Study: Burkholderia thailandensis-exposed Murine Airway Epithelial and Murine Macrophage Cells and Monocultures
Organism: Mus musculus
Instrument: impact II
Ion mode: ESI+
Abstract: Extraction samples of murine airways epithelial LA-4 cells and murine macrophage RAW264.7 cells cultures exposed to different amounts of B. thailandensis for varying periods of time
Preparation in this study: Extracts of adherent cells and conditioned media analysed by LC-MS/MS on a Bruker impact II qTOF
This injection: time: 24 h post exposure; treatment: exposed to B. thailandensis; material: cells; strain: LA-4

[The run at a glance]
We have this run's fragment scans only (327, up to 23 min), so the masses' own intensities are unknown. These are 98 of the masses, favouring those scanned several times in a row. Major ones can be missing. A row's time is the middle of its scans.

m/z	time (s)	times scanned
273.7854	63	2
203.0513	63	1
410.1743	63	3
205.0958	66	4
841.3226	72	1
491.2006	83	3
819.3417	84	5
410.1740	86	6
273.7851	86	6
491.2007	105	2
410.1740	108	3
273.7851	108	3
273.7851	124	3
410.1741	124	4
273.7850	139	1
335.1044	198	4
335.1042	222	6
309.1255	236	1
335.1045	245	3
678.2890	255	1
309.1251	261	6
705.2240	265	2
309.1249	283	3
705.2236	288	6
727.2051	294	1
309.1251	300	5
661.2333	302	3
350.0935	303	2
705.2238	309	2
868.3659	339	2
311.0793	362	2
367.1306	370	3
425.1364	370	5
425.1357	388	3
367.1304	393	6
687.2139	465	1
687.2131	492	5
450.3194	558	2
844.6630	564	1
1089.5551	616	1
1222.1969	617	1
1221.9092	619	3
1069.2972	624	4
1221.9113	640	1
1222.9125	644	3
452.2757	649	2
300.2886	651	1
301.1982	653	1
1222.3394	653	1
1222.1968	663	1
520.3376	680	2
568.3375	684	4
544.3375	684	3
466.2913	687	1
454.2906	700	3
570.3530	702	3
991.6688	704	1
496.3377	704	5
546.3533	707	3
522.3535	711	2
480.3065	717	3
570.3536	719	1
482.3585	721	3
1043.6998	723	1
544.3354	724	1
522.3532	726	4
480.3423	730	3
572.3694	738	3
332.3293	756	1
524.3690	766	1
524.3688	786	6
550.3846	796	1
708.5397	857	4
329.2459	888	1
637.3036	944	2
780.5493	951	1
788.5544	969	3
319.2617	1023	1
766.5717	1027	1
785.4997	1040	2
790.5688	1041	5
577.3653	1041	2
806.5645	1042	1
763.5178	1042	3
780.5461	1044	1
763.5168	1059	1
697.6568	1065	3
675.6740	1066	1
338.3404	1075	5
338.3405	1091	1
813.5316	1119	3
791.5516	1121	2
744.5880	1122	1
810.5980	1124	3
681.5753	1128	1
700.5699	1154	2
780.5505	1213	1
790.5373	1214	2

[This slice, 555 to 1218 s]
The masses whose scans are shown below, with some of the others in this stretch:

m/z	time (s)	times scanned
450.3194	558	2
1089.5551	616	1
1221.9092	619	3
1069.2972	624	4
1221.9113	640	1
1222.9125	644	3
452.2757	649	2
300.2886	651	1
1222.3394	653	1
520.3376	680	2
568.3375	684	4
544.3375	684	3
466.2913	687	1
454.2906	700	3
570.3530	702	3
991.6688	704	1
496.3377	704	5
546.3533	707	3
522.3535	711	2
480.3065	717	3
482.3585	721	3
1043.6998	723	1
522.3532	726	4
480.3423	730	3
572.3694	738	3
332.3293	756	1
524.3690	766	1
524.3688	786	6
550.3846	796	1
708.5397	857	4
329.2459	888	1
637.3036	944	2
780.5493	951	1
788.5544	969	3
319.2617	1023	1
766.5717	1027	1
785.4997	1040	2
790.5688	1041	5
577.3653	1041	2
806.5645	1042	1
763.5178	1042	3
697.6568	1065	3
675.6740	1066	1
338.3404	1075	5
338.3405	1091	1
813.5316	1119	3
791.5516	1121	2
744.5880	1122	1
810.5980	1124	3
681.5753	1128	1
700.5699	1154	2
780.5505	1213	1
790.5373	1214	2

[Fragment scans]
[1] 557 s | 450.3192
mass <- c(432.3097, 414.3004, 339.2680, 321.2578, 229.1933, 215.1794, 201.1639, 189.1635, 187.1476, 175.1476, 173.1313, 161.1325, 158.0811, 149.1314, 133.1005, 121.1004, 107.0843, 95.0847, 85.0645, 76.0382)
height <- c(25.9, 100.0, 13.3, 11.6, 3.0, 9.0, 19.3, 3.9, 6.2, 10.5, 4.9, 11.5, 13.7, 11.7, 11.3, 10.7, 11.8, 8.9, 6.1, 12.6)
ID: Composition C26H44NO5+; not identified further.

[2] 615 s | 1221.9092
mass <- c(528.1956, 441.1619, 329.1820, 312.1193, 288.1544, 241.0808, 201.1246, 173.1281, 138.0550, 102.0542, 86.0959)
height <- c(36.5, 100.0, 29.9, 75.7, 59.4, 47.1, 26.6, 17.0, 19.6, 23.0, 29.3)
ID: By mass alone: 102.0542 C4H8NO2+, 86.0959 C5H12N+.

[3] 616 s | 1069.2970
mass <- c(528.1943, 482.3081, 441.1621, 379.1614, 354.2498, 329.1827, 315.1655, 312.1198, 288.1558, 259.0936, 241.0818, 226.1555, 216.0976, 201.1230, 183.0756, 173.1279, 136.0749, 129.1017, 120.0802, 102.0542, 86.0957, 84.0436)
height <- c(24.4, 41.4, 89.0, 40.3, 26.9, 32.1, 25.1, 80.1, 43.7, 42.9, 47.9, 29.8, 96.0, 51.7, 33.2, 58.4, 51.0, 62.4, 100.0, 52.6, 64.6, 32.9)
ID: By mass alone: 173.1279 C8H17N2O2+, 136.0749 C8H10NO+, 129.1017 C6H13N2O+, 120.0802 C8H10N+, 102.0542 C4H8NO2+, 86.0957 C5H12N+, 84.0436 C4H6NO+.

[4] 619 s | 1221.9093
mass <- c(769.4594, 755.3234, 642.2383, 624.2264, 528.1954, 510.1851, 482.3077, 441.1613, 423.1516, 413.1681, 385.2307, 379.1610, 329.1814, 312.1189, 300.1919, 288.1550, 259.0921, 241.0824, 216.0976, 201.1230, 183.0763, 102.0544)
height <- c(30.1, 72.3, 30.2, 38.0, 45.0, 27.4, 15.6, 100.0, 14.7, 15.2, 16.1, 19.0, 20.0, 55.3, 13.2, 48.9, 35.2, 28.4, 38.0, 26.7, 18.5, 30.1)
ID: By mass alone: 102.0544 C4H8NO2+.

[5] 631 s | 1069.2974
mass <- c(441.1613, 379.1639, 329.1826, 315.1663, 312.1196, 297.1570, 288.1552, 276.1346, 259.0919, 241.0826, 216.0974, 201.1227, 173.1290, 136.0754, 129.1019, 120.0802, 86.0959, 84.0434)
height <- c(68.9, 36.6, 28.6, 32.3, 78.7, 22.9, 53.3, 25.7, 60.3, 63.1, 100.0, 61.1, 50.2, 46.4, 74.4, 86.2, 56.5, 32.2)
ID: By mass alone: 129.1019 C6H13N2O+, 120.0802 C8H10N+, 86.0959 C5H12N+.

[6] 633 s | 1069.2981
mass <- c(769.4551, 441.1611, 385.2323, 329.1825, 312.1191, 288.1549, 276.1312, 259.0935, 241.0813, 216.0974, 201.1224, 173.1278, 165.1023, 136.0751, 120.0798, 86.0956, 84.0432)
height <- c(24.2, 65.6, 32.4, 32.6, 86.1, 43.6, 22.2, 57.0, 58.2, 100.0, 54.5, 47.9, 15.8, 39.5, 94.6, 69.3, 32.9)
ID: By mass alone: 173.1278 C8H17N2O2+, 136.0751 C8H10NO+, 120.0798 C8H10N+, 86.0956 C5H12N+.

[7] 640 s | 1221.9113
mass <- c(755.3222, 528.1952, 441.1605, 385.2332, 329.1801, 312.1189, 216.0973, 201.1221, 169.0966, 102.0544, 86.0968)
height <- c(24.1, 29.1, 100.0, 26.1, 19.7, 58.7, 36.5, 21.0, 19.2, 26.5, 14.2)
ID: By mass alone: 169.0966 C8H13N2O2+, 102.0544 C4H8NO2+.

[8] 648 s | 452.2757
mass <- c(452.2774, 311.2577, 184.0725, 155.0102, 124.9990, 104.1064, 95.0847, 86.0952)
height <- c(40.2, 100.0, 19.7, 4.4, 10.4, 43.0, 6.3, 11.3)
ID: Composition C21H43NO7P+; not identified further.

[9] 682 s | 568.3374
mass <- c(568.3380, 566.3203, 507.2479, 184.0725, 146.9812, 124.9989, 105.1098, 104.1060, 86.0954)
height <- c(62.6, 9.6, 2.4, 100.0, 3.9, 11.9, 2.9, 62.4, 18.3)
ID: A weak lead: LPC 22:6, C30H50NO7P, [M+H]+. Confidence 0.55.
Assigned peaks:
- 86.0954 = C5H12N+
- 104.1060 = C5H14NO+
- 124.9989 = C2H6O4P+
- 568.3380 = C30H51NO7P+ (precursor)

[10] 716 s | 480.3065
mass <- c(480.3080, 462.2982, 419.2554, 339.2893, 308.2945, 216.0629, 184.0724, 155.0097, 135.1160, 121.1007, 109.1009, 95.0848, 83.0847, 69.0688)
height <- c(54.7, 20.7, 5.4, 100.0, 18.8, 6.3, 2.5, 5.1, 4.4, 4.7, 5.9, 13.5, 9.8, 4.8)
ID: Composition C23H47NO7P+; not identified further. This scan alone may not settle the call.

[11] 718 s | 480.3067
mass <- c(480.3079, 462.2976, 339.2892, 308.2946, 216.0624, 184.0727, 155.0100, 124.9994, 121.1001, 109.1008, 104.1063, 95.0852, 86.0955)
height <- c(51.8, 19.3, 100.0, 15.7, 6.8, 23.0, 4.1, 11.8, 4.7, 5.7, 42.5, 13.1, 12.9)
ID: Composition C23H47NO7P+; not identified further.

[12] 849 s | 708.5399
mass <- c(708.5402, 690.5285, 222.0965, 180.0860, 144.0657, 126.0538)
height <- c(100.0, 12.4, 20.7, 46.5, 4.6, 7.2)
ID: [M+H]+ of C41H73NO8; probably Bacteriohopanetetrol carbapseudopentose ether, CC(CCC(O)C(O)C(O)COC1C(N)C(O)C(O)C1(O)CO)C1CCC2(C)C1CCC1(C)C2CCC2C3(C)CCCC(C)(C)C3CCC21C or a near isomer. Confidence 0.79. Likely class: Prenol lipids.
Structure candidates for C41H73NO8 [M+H]+, most likely first:
- Bacteriohopanetetrol carbapseudopentose ether, CC(CCC(O)C(O)C(O)COC1C(N)C(O)C(O)C1(O)CO)C1CCC2(C)C1CCC1(C)C2CCC2C3(C)CCCC(C)(C)C3CCC21C (14%)
- other (86%)
Assigned peaks:
- 126.0538 = C6H8NO2+
- 180.0860 = C6H14NO5+
- 222.0965 = C8H16NO6+
- 708.5402 = C41H74NO8+ (precursor)

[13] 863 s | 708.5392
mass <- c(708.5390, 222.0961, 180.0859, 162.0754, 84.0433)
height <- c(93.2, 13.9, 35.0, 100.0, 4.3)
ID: [M+H]+ of C41H73NO8; best candidate, uncertain: Bacteriohopanetetrol carbapseudopentose ether, CC(CCC(O)C(O)C(O)COC1C(N)C(O)C(O)C1(O)CO)C1CCC2(C)C1CCC1(C)C2CCC2C3(C)CCCC(C)(C)C3CCC21C. Confidence 0.62. Likely class: Prenol lipids.
Structure candidates for C41H73NO8 [M+H]+, most likely first:
- Bacteriohopanetetrol carbapseudopentose ether, CC(CCC(O)C(O)C(O)COC1C(N)C(O)C(O)C1(O)CO)C1CCC2(C)C1CCC1(C)C2CCC2C3(C)CCCC(C)(C)C3CCC21C (62%)
- Bacteriohopanetetrol glucosamine, CC(CCC(O)C(O)C(O)COC1OC(CO)C(O)C(O)C1N)C1CCC2(C)C1CCC1(C)C2CCC2C3(C)CCCC(C)(C)C3CCC21C (4%)
- other (34%)
Assigned peaks:
- 84.0433 = C4H6NO+
- 162.0754 = C6H12NO4+
- 180.0859 = C6H14NO5+
- 222.0961 = C8H16NO6+
- 708.5390 = C41H74NO8+ (precursor)

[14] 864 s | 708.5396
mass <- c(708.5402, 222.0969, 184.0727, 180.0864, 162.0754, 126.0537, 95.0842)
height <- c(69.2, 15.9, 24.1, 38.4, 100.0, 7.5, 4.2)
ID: [M+H]+ of C41H73NO8; best candidate, uncertain: Bacteriohopanetetrol carbapseudopentose ether, CC(CCC(O)C(O)C(O)COC1C(N)C(O)C(O)C1(O)CO)C1CCC2(C)C1CCC1(C)C2CCC2C3(C)CCCC(C)(C)C3CCC21C. Confidence 0.59. Likely class: Prenol lipids. This scan alone may not settle the call.
Structure candidates for C41H73NO8 [M+H]+, most likely first:
- Bacteriohopanetetrol carbapseudopentose ether, CC(CCC(O)C(O)C(O)COC1C(N)C(O)C(O)C1(O)CO)C1CCC2(C)C1CCC1(C)C2CCC2C3(C)CCCC(C)(C)C3CCC21C (59%)
- Bacteriohopanetetrol glucosamine, CC(CCC(O)C(O)C(O)COC1OC(CO)C(O)C(O)C1N)C1CCC2(C)C1CCC1(C)C2CCC2C3(C)CCCC(C)(C)C3CCC21C (4%)
- other (37%)
Assigned peaks:
- 95.0842 = C7H11+
- 126.0537 = C6H8NO2+
- 162.0754 = C6H12NO4+
- 180.0864 = C6H14NO5+
- 708.5402 = C41H74NO8+ (precursor)

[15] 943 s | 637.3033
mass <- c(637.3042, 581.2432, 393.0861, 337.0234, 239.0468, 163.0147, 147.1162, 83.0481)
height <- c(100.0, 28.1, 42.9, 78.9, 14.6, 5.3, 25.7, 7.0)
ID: [M+H]+ of C33H50O8P2; best candidate, uncertain: CC(C)(C)c1ccc(OP2(=O)OCC3(CO2)COP(=O)(Oc2ccc(C(C)(C)C)cc2C(C)(C)C)OC3)c(C(C)(C)C)c1. This scan alone may not settle the call. Confidence 0.60.
Structure candidates for C33H50O8P2 [M+H]+, most likely first:
- CC(C)(C)c1ccc(OP2(=O)OCC3(CO2)COP(=O)(Oc2ccc(C(C)(C)C)cc2C(C)(C)C)OC3)c(C(C)(C)C)c1 (60%)
- other (40%)
Assigned peaks:
- 83.0481 = C5H7O+
- 147.1162 = C11H15+
- 163.0147 = C5H8O4P+
- 337.0234 = C18H10O5P+
- 637.3042 = C33H51O8P2+ (precursor)

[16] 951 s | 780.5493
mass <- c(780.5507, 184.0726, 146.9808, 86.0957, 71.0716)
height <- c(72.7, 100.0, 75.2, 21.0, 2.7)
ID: Likely formula C44H78NO8P ([M+H]+, ion C44H79NO8P+). Confidence 0.88. Likely class: Glycerophospholipids. This scan alone may not settle the call.
Assigned peaks:
- 86.0957 = C5H12N+
- 780.5507 = C44H79NO8P+ (precursor)

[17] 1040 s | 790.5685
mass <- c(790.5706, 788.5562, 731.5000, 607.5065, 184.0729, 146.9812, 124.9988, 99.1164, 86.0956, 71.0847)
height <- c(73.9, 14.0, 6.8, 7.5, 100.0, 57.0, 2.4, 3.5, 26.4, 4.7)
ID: Best ion formula, uncertain: C44H82NNaO7P+. Confidence 0.56. Likely class: Glycerophospholipids.
Assigned peaks:
- 71.0847 = C5H11+
- 86.0956 = C5H12N+
- 146.9812 = C2H5NaO4P+
- 790.5706 = C44H82NNaO7P+ (precursor)

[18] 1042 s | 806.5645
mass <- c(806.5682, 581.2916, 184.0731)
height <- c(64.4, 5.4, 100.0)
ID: Likely formula C46H80NO8P ([M+H]+, ion C46H81NO8P+). Confidence 0.87. Likely class: Glycerophospholipids. This scan alone may not settle the call.

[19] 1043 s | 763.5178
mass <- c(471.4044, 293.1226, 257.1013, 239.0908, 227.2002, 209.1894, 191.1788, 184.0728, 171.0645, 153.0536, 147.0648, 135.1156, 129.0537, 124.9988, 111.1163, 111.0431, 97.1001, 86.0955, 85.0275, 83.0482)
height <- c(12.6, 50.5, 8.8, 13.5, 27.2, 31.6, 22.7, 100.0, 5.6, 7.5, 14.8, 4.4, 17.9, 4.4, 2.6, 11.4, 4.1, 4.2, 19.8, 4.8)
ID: By mass alone: 171.0645 C8H11O4+, 153.0536 C8H9O3+, 129.0537 C6H9O3+, 111.0431 C6H7O2+, 85.0275 C4H5O2+.

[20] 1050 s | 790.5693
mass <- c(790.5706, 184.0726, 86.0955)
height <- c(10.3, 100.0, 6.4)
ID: Best ion formula, uncertain: C46H81NO7P+. This scan alone may not settle the call. Confidence 0.87.
Assigned peaks:
- 86.0955 = C5H12N+
- 790.5706 = C46H81NO7P+ (precursor)

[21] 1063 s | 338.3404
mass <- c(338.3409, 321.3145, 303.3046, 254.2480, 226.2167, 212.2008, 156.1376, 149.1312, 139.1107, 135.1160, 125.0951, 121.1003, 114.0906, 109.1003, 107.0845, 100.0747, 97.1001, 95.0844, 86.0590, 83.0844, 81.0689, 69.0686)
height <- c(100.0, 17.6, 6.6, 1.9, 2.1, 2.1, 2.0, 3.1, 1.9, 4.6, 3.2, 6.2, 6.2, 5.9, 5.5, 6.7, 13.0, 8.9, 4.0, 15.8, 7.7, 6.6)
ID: A weak lead: FA 22:1 amide, C22H43NO, [M+H]+. Confidence 0.56.
Assigned peaks:
- 69.0686 = C5H9+
- 81.0689 = C6H9+
- 83.0844 = C6H11+
- 86.0590 = C4H8NO+
- 95.0844 = C7H11+
- 97.1001 = C7H13+
- 100.0747 = C5H10NO+
- 107.0845 = C8H11+
- 109.1003 = C8H13+
- 114.0906 = C6H12NO+
- 121.1003 = C9H13+
- 125.0951 = C8H13O+
- 135.1160 = C10H15+
- 139.1107 = C9H15O+
- 149.1312 = C11H17+
- 156.1376 = C9H18NO+
- 338.3409 = C22H44NO+ (precursor)

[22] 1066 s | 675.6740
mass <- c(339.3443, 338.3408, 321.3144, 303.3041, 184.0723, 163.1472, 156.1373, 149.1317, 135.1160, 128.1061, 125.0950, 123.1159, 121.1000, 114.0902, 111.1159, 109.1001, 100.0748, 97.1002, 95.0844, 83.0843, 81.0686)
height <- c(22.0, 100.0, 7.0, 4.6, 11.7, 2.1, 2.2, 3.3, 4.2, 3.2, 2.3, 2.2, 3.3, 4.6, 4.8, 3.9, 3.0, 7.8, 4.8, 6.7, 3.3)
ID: Composition C44H87N2O2+; not identified further.

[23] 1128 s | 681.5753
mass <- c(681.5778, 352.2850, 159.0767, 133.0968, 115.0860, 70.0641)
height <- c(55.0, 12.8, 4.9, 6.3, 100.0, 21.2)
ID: Candidate ion formulas, none certain: C40H77N2O6+ 0.53. Assuming C40H77N2O6+: assigned product ions: 133.0968 C5H13N2O2+, 115.0860 C5H11N2O+, 70.0641 C4H8N+.

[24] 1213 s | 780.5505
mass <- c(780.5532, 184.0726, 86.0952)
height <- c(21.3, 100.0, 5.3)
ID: Likely formula C44H78NO8P ([M+H]+, ion C44H79NO8P+). Confidence 0.97. Likely class: Glycerophospholipids.
Assigned peaks:
- 86.0952 = C5H12N+
- 780.5532 = C44H79NO8P+ (precursor)

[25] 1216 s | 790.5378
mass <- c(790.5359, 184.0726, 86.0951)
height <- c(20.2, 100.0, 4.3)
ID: Composition C45H77NO8P+; not identified further. Confidence 0.93. Likely class: Glycerophospholipids. This scan alone may not settle the call.
Assigned peaks:
- 86.0951 = C5H12N+
- 790.5359 = C45H77NO8P+ (precursor)

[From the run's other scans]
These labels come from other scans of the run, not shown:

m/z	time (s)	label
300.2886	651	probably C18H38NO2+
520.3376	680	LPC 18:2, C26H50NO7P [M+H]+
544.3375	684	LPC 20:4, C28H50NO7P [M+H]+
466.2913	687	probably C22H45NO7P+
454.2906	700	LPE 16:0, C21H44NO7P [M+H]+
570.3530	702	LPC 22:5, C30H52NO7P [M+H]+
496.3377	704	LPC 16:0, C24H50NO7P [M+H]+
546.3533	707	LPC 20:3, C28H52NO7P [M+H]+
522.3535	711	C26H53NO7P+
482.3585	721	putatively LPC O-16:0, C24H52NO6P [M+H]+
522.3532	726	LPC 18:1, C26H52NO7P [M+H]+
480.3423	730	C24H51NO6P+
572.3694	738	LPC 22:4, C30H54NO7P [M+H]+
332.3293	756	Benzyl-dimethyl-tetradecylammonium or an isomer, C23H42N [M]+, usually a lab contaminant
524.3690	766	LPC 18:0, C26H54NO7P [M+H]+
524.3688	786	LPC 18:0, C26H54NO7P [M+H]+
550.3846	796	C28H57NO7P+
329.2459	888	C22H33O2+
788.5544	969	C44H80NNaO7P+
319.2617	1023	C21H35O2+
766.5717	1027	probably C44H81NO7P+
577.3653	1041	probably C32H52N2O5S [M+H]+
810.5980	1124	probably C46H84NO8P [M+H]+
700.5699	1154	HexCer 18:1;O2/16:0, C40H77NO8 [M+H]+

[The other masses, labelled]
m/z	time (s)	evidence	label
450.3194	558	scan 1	probably C26H44NO5+
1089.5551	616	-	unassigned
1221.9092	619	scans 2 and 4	unassigned
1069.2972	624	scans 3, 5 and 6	unassigned
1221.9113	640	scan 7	unassigned
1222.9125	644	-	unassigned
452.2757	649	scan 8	probably C21H43NO7P+
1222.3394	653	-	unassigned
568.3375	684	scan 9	tentatively LPC 22:6, C30H50NO7P [M+H]+
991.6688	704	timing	probably [2M+H]+ of the molecule that gives 496.3377 (LPC 16:0)
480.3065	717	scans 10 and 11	probably C23H47NO7P+
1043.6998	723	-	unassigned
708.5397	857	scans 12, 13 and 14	likely Bacteriohopanetetrol carbapseudopentose ether or an isomer, C41H73NO8 [M+H]+
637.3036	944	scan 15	tentatively CC(C)(C)c1ccc(OP2(=O)OCC3(CO2)COP(=O)(Oc2ccc(C(C)(C)C)cc2C(C)(C)C)OC3)c(C(C)(C)C)c1, C33H50O8P2 [M+H]+, usually a lab contaminant
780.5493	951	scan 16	probably C44H78NO8P [M+H]+
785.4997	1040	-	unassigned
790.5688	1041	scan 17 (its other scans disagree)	tentatively C44H82NNaO7P+
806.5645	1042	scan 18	probably C46H80NO8P [M+H]+
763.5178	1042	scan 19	unassigned
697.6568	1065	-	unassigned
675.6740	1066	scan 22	probably C44H87N2O2+
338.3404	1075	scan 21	tentatively FA 22:1 amide, C22H43NO [M+H]+, usually a lab contaminant
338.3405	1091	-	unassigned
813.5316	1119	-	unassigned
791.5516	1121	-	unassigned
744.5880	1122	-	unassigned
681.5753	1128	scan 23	unassigned
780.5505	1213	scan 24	probably C44H78NO8P [M+H]+
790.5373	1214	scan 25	probably C45H77NO8P+

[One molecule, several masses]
- At 704 s, 2 masses probably come from one molecule, LPC 16:0 (C24H50NO7P): 496.3377 [M+H]+ and 991.6688 [2M+H]+.